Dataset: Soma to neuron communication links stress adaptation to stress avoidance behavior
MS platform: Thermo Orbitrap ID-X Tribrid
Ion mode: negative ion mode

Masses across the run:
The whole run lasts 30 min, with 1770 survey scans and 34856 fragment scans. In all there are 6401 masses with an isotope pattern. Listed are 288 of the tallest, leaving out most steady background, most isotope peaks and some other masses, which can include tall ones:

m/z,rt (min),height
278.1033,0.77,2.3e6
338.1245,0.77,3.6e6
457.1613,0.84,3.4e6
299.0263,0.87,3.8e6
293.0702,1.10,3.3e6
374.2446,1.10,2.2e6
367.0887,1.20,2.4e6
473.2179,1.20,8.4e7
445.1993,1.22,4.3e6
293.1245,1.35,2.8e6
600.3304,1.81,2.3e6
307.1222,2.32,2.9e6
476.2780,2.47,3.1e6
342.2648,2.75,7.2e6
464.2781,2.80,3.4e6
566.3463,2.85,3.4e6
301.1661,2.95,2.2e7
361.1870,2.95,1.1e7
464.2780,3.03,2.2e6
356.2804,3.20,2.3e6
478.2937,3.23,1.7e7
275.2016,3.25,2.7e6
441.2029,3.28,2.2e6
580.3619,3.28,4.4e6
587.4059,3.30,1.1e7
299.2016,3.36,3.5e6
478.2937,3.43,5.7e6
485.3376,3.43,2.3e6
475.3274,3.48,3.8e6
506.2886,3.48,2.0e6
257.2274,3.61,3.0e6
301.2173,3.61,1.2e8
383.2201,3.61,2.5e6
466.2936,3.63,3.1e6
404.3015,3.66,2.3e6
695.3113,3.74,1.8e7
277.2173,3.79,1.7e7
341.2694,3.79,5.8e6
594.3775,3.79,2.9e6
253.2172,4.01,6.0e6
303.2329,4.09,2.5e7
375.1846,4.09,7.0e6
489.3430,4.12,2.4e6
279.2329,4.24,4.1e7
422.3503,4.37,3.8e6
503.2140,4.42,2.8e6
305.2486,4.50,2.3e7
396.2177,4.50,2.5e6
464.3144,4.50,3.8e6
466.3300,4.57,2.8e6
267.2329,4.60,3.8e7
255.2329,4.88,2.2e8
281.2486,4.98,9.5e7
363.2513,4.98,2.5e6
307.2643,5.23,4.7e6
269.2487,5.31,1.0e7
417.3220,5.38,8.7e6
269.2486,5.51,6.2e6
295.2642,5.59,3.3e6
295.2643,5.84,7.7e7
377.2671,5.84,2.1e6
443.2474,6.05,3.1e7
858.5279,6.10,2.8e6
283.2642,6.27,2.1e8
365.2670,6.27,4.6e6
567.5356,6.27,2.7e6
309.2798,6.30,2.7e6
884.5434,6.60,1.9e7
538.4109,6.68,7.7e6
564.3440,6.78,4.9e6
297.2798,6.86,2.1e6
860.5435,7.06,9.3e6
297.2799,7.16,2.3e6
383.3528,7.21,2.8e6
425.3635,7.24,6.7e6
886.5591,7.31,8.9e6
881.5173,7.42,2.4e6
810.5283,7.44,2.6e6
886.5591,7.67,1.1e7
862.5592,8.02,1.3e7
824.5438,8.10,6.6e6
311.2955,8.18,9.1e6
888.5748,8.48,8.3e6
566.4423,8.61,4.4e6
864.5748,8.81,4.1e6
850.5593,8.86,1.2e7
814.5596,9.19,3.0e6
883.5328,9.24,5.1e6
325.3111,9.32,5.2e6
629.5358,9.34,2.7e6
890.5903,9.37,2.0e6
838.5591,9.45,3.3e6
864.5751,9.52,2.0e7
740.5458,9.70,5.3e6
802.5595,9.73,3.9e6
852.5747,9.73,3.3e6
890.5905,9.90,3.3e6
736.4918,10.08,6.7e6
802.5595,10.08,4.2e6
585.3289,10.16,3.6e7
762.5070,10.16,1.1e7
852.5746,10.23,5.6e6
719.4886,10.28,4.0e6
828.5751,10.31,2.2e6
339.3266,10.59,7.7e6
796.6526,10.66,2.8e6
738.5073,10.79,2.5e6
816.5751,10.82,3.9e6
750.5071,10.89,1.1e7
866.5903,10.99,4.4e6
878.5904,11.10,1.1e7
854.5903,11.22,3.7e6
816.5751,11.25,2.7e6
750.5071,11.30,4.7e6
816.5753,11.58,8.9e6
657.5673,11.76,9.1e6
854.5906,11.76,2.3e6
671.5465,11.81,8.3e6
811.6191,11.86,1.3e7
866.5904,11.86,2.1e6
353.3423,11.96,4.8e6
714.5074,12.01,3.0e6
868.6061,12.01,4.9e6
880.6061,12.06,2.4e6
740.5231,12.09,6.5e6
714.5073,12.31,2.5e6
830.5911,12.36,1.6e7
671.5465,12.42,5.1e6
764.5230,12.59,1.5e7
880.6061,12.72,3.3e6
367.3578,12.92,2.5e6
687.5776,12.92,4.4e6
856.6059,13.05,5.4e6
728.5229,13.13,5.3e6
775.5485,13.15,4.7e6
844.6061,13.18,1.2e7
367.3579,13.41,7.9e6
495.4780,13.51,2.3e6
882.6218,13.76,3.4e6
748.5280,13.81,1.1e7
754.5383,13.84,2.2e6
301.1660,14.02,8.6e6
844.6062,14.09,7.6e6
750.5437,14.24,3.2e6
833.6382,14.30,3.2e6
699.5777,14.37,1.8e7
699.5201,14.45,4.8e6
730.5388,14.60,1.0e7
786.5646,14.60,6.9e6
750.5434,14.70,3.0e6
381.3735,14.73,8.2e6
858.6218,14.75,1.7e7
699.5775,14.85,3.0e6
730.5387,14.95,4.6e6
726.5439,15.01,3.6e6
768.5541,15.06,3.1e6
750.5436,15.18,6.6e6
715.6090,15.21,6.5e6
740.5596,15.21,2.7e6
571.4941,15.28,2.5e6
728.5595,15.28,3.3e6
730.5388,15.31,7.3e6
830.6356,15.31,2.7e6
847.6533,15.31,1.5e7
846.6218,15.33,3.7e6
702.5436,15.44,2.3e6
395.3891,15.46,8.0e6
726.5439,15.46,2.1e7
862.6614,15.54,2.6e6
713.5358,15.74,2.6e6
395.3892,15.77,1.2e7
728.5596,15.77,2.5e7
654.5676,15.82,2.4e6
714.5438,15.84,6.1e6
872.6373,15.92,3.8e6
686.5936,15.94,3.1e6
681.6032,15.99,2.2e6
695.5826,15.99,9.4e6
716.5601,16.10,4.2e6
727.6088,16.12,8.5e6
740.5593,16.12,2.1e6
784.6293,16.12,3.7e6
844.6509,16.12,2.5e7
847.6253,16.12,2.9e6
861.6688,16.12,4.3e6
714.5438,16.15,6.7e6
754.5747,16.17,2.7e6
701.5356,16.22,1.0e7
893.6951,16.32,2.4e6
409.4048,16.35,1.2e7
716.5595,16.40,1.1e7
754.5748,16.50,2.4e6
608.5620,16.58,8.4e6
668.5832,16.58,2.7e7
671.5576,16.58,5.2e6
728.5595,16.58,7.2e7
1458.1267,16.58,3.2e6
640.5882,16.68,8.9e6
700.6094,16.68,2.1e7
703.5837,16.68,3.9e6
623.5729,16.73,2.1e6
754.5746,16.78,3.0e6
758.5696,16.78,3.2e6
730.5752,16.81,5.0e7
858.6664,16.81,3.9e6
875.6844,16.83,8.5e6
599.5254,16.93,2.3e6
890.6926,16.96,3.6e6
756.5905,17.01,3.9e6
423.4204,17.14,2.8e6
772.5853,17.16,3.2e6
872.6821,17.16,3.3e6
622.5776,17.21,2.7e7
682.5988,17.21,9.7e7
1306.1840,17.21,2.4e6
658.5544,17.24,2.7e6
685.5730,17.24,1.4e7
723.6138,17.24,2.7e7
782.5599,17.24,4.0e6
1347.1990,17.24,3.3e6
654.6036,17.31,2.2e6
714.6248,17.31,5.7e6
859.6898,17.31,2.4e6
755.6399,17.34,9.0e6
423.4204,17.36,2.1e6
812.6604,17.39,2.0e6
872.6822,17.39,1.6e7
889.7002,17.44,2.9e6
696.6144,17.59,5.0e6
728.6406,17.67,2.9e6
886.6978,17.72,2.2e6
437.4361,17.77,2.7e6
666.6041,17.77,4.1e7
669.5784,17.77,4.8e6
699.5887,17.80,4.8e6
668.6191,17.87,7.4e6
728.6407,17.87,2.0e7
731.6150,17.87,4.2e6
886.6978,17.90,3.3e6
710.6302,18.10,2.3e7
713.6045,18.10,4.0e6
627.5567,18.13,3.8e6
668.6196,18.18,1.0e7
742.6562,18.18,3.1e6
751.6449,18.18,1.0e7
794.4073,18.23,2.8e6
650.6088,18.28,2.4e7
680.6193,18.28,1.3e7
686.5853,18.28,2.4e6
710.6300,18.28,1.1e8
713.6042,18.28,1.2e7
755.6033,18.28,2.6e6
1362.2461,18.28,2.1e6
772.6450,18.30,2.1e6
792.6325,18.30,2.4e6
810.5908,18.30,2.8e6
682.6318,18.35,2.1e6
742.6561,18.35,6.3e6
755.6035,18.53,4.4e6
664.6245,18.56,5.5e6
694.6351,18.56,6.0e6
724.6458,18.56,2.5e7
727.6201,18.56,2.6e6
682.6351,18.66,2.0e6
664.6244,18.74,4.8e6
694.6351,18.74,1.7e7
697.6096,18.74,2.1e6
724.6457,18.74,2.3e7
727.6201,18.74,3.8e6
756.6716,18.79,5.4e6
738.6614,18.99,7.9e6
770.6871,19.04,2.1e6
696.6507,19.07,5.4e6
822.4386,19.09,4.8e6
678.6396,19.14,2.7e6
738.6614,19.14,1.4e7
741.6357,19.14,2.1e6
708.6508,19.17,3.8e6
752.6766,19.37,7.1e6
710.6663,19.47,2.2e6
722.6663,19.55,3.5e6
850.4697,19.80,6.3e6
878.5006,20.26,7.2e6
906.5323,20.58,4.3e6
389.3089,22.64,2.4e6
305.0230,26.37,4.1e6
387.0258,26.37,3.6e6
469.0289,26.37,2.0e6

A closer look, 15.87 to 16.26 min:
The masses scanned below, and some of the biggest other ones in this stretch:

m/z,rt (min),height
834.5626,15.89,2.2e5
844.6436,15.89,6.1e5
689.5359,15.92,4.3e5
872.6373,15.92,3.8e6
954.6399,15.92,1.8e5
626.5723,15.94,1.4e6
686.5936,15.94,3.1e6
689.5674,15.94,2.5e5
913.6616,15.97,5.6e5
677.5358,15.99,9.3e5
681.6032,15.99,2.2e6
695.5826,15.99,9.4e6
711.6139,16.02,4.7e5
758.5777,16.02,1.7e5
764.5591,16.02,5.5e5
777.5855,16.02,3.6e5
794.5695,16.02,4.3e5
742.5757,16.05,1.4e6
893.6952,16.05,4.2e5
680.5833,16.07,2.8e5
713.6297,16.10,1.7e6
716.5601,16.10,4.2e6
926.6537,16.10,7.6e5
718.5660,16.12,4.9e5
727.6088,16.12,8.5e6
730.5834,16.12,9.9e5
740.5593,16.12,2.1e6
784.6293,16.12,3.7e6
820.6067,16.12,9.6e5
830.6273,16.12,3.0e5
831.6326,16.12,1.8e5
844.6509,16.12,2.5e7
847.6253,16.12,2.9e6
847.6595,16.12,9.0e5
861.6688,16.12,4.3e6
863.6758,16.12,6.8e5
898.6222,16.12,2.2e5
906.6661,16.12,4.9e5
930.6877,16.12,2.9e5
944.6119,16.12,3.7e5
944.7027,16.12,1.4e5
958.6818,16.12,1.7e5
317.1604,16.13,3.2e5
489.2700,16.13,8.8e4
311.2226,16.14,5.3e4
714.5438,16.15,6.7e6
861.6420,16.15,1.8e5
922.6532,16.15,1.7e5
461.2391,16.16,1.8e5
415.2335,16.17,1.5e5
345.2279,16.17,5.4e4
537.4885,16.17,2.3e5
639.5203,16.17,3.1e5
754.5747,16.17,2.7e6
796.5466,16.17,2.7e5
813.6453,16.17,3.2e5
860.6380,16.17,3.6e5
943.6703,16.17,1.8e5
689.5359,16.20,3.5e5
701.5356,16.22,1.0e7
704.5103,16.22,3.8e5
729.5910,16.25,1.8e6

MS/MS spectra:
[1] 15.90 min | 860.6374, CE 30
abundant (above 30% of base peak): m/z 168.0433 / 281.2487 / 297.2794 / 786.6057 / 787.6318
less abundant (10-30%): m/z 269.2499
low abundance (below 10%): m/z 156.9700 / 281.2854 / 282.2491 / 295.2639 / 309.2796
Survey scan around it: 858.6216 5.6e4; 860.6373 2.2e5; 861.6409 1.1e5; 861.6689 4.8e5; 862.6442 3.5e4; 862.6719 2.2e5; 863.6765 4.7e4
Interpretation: Assigned ions: 297.2794 C19H37O2-, 281.2487 C18H33O2-. PC 18:1_19:0, C45H88NO8P, [M+CH3COO]-; phosphatidylcholine by its class-specific fragments.

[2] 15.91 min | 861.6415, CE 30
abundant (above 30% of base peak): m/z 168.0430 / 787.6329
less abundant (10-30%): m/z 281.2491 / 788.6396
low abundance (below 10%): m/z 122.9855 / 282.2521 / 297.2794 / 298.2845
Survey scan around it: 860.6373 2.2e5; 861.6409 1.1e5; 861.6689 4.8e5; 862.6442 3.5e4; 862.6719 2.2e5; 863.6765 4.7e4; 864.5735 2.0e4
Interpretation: Best ion formula, uncertain: C47H91NO10P-. What was isolated is the M+1 isotope of that ion. The spectrum may be mixed.

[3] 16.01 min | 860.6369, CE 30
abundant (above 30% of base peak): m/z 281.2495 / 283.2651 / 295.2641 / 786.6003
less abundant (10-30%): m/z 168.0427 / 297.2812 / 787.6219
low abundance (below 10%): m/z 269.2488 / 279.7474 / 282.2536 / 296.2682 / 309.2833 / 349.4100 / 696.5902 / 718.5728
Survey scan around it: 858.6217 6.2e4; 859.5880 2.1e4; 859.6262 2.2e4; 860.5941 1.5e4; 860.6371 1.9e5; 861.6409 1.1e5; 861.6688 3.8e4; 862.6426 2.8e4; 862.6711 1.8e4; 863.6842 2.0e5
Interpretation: Peaks explained: 786.6003 C44H85NO8P-, 295.2641 C19H35O2-, 283.2651 C18H35O2-. [M+CH3COO]- of PC 18:0_19:1, C45H88NO8P (rule-based lipid annotation).

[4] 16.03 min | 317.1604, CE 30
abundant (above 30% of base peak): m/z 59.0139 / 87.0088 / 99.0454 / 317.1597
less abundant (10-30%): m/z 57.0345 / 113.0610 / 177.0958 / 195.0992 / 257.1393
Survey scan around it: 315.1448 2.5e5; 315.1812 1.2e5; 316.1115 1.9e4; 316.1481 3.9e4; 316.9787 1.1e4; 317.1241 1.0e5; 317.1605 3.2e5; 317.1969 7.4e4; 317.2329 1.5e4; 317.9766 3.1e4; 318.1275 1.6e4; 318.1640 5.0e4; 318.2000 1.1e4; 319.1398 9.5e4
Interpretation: Assigned ions: 87.0088 C3H3O3-, 59.0139 C2H3O2-. Ion formula C15H25O7-; adduct and structure open. Estimated probability 0.92.

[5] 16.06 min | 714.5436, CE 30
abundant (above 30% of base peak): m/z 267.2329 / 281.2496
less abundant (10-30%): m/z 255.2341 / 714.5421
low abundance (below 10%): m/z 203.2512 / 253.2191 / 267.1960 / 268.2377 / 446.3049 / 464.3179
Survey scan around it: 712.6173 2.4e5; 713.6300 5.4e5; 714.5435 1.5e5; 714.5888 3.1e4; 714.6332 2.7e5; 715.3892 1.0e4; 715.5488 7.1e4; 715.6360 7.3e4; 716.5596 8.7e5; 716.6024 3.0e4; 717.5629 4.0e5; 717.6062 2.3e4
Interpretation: Fragments: 281.2496 C18H33O2-, 267.2329 C17H31O2-, 267.1960 C16H27O3-. Ion C40H77NO7P-, likely [M-H]- of C40H78NO7P; structure open. Estimated probability 0.98.

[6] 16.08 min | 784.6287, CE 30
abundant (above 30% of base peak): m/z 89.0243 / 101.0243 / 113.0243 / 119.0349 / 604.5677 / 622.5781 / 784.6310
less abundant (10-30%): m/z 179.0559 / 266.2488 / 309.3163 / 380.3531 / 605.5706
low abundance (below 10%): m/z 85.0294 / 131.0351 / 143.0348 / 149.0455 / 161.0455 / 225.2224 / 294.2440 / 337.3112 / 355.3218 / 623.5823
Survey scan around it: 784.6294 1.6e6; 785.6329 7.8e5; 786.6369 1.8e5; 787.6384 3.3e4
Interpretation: Assigned ions: 622.5781 C39H76NO4-, 604.5677 C39H74NO3-, 101.0243 C4H5O3-, 89.0243 C3H5O3-. [M-H]- of HexCer 39:1;O3, C45H87NO9. Estimated probability 0.92.

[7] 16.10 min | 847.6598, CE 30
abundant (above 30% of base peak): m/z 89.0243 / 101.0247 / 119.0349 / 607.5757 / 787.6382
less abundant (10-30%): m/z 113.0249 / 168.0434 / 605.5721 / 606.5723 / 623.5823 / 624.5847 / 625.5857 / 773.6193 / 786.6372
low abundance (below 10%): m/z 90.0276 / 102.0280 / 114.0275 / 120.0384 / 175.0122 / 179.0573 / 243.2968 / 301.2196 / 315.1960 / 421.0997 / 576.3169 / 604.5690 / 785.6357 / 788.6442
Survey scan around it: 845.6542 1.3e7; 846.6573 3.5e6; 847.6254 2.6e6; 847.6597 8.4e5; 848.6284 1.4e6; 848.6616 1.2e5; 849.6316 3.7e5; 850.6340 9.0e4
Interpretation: Precursor loses C2H4O2 to 787.6382. The spectrum may be mixed.

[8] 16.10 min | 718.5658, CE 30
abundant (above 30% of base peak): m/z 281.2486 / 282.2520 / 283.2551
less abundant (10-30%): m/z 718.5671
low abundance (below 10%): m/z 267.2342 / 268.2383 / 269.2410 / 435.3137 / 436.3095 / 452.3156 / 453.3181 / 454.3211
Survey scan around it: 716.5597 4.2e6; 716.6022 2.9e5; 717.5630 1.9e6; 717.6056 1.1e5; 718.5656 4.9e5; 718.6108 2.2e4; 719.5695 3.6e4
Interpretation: Ion formula C40H79NO7P-; adduct and structure open. What was isolated is the M+2 isotope of that ion. Estimated probability 0.95.

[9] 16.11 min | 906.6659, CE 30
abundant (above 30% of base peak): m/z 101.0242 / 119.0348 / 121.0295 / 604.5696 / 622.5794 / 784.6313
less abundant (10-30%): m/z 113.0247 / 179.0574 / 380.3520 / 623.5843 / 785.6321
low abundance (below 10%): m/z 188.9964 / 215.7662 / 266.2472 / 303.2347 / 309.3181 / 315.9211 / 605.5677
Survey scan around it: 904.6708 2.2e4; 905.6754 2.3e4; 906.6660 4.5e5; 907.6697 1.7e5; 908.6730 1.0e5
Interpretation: Assigned ions: 784.6313 C45H86NO9-, 622.5794 C39H76NO4-, 121.0295 C7H5O2-, 119.0348 C4H7O4-. Best ion formula, uncertain: C52H92NO11-. Estimated probability 0.58.

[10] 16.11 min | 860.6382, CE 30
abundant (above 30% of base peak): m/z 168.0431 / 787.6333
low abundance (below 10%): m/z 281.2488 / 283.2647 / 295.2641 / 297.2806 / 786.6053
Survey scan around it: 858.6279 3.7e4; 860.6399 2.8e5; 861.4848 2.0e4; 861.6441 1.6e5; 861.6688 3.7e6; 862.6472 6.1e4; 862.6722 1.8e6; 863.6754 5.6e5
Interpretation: Assigned product ions: 295.2641 C19H35O2-, 168.0431 C4H11NO4P-. Best ion formula, uncertain: C47H91NO10P-.

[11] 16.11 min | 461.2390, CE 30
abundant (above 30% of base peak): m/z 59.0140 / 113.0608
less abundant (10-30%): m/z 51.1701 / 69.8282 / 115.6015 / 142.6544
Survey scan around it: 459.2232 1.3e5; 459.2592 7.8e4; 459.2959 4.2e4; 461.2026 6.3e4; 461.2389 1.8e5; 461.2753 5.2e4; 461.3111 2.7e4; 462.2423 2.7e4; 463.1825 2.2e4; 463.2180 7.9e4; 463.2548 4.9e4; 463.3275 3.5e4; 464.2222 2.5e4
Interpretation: Assigned ions: 113.0608 C6H9O2-, 59.0140 C2H3O2-. Ion formula C22H37O10-; adduct and structure open. Estimated probability 0.93.

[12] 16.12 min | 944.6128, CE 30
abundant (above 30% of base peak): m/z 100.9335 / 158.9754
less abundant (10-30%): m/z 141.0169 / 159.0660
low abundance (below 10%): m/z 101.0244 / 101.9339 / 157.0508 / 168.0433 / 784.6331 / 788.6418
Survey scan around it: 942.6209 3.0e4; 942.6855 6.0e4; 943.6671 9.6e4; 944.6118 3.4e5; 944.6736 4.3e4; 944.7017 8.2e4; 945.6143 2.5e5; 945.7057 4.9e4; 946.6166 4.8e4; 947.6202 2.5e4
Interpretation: Not annotated.

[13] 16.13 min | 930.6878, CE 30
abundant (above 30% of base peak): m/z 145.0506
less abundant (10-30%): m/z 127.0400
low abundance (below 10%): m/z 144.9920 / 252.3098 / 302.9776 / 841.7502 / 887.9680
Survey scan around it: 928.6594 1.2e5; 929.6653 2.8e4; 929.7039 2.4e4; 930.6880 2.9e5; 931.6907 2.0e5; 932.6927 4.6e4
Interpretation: Unknown.

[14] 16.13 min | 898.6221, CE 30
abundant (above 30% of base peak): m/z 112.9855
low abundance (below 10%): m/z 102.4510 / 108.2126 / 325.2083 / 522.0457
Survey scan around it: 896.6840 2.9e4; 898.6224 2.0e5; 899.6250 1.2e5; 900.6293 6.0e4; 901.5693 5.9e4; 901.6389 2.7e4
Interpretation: Appears at about the same time as scan 6, and together they fit one molecule, C45H87NO9, as [M-H]- there and [M+CF3COO]- here. Likely the lipid HexCer 39:1;O3 (C45H87NO9, [M+CF3COO]-). This ion alone may not settle the call. Estimated probability 0.71.

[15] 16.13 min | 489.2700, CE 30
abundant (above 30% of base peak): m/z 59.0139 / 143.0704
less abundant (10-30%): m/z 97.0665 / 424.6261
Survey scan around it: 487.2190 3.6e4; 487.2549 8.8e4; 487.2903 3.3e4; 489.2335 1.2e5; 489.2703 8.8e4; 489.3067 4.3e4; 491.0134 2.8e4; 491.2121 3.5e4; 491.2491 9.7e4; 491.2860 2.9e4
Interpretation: Assigned product ions: 143.0704 C7H11O3-, 97.0665 C6H9O-, 59.0139 C2H3O2-. Best ion formula, uncertain: C24H41O10-. Estimated probability 0.72. The spectrum may be mixed.

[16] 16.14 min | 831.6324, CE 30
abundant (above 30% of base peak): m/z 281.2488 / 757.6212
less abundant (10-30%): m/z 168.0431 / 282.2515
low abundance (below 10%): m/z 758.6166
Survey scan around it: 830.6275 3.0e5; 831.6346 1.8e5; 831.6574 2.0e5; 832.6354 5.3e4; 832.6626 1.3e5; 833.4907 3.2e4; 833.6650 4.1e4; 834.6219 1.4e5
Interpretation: Best ion formula, uncertain: C46H89NO9P-. What was isolated is the M+1 isotope of that ion. The spectrum may be mixed.

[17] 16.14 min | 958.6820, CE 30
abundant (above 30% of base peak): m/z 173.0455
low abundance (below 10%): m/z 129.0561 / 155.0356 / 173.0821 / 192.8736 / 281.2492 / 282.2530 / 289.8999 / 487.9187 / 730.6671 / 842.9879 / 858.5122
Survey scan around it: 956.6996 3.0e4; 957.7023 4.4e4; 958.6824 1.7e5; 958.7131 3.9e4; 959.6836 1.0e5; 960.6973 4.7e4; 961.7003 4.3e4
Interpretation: Unknown.

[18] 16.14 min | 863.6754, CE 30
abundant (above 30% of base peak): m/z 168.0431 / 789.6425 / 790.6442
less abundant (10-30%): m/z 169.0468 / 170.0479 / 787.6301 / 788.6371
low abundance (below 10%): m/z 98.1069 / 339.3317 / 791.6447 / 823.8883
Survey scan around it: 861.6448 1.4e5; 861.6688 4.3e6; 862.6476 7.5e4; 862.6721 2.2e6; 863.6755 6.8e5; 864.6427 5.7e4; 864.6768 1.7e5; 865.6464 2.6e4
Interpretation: Best ion formula, uncertain: C47H94N2O9P-. What was isolated is the M+2 isotope of that ion.

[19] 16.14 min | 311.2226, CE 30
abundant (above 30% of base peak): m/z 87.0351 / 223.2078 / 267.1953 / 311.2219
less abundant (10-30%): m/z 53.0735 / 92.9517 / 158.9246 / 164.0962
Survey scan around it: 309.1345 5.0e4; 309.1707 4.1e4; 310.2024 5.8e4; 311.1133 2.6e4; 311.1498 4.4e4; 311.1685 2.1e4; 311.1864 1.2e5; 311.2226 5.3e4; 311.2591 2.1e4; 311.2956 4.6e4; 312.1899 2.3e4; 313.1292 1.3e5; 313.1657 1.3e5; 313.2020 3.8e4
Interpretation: Best ion formula, uncertain: C18H31O4-. The spectrum may be mixed.

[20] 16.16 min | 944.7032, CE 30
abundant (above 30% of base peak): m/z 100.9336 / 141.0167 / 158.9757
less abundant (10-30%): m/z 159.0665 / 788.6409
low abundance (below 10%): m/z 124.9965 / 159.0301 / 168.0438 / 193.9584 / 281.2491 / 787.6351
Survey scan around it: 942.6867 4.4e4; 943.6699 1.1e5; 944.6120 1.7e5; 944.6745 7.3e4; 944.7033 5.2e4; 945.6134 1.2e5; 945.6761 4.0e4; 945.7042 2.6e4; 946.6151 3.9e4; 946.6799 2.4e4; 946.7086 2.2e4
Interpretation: Unknown. The spectrum may be mixed.

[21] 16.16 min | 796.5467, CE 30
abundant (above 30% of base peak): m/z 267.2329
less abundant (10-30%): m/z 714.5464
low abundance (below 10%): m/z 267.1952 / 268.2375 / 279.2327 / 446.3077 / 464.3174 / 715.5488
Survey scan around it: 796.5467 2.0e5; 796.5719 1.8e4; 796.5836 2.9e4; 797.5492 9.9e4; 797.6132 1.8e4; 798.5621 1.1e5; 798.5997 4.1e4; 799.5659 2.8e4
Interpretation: Comes out with scan 5, and together they fit one molecule, C40H78NO7P, as [M-H]- there and [M-H+CH3COONa]- here. From this scan alone: Tentatively the lipid PE O-36:2 (C41H80NO7P, [M-H+HCOONa]-). This ion alone may not settle the call. Estimated probability 0.53.

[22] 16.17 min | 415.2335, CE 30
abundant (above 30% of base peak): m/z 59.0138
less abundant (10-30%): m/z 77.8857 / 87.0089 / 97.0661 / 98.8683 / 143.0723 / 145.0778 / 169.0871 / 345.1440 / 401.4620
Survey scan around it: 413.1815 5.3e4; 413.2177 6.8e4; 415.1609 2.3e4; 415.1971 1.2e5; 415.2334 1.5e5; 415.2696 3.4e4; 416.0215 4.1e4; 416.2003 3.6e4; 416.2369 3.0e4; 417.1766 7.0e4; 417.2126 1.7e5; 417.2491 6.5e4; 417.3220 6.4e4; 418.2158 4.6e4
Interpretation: Ion formula C21H35O8-; adduct and structure open. A better scan would help confirm this. Estimated probability 0.96. The spectrum may be mixed.

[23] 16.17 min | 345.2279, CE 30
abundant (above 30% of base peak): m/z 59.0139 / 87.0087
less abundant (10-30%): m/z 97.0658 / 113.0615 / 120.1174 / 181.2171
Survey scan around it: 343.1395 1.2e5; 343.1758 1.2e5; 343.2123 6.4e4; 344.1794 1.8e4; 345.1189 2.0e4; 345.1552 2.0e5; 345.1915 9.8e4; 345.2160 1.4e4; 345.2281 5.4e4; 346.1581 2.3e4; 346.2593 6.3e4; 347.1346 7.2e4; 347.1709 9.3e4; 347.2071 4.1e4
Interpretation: Assigned product ions: 97.0658 C6H9O-, 87.0087 C3H3O3-, 59.0139 C2H3O2-. Best ion formula, uncertain: C18H33O6-. Estimated probability 0.85. The spectrum may be mixed.

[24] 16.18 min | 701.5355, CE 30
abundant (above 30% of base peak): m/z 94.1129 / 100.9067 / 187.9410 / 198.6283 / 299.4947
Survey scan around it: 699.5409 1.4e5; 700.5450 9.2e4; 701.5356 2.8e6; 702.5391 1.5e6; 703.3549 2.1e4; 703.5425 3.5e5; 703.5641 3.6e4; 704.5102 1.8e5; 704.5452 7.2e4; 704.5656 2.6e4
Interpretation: Best ion formula, uncertain: C43H73O7-. A better scan would help confirm this. Some main peaks are unassigned, so the spectrum may be mixed.

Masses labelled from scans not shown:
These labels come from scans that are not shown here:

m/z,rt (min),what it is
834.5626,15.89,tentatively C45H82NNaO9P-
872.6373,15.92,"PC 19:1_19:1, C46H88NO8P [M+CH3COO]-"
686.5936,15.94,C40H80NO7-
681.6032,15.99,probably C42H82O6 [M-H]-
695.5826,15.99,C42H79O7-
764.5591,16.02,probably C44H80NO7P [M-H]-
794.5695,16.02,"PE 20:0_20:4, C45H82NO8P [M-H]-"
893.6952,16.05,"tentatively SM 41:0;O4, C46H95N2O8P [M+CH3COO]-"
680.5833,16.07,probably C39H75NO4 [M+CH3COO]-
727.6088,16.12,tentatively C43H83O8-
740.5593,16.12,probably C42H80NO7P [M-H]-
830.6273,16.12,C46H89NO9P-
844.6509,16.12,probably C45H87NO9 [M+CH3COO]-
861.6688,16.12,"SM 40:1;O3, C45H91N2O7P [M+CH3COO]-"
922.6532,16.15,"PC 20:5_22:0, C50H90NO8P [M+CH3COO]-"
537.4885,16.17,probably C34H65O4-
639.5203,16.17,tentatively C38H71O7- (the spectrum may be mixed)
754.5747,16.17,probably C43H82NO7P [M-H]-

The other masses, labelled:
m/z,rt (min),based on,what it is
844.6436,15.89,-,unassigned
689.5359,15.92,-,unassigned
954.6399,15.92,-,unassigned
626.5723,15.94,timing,probably [M-H]- of the molecule that gives 686.5936 (C38H77NO5)
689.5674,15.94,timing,probably [M+NO3]- of the molecule that gives 686.5936 (C38H77NO5)
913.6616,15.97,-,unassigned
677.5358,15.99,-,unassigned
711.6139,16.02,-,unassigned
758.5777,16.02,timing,probably [M+NO3]- of the molecule that gives 695.5826 (C42H80O7)
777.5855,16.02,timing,probably [M-H+CH3COONa]- of the molecule that gives 695.5826 (C42H80O7)
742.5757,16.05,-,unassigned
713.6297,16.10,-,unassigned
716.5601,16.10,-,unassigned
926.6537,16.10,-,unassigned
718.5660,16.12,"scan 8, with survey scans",probably an isotope peak of 716.5601
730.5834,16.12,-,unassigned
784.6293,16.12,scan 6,"HexCer 39:1;O3, C45H87NO9 [M-H]-"
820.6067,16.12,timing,probably [M+Cl]- of the molecule that gives 784.6293 (HexCer 39:1;O3)
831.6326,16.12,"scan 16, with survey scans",probably an isotope peak of 830.6273
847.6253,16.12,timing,probably [M+NO3]- of the molecule that gives 784.6293 (HexCer 39:1;O3)
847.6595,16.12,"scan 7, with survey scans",probably an isotope peak of 844.6509
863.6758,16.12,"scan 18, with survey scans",probably an isotope peak of 861.6688
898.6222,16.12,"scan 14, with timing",probably [M+CF3COO]- of the molecule that gives 784.6293 (HexCer 39:1;O3)
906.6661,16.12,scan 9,tentatively C52H92NO11-
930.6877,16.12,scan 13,unassigned
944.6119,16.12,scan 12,unassigned
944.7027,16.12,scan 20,unassigned
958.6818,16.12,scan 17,unassigned
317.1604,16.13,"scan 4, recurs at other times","C15H25O7- (perhaps background, or a peak's tail)"
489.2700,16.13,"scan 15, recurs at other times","tentatively C24H41O10- (the spectrum may be mixed) (perhaps background, or a peak's tail)"
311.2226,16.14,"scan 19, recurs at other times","tentatively C18H31O4- (the spectrum may be mixed) (perhaps background, or a peak's tail)"
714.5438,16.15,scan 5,probably C40H78NO7P [M-H]-
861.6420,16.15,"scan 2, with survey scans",probably an isotope peak of 860.6380
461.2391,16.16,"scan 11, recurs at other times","C22H37O10- (perhaps background, or a peak's tail)"
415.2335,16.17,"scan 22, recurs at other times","probably C21H35O8- (the spectrum may be mixed) (perhaps background, or a peak's tail)"
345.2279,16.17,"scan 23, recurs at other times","tentatively C18H33O6- (the spectrum may be mixed) (perhaps background, or a peak's tail)"
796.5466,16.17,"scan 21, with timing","tentatively PE O-36:2, C41H80NO7P [M-H+HCOONa]-, though it may just be [M-H+CH3COONa]- of the molecule that gives 714.5438 (C40H78NO7P)"
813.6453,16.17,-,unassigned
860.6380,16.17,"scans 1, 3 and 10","PC 18:1_19:0, C45H88NO8P [M+CH3COO]-"
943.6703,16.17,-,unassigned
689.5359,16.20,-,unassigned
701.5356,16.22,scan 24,tentatively C43H73O7- (the spectrum may be mixed)
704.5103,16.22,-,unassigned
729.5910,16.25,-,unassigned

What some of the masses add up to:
- At 15.94 min, 3 masses probably come from one molecule, C38H77NO5: 686.5936 [M+CH3COO]-, 626.5723 [M-H]- and 689.5674 [M+NO3]-.
- At 15.99 min, 3 masses probably come from one molecule, C42H80O7: 695.5826 [M-H]-, 758.5777 [M+NO3]- and 777.5855 [M-H+CH3COONa]-.
- At 16.12 min, 4 masses probably come from one molecule, HexCer 39:1;O3 (C45H87NO9): 784.6293 [M-H]-, 820.6067 [M+Cl]-, 847.6253 [M+NO3]- and 898.6222 [M+CF3COO]-.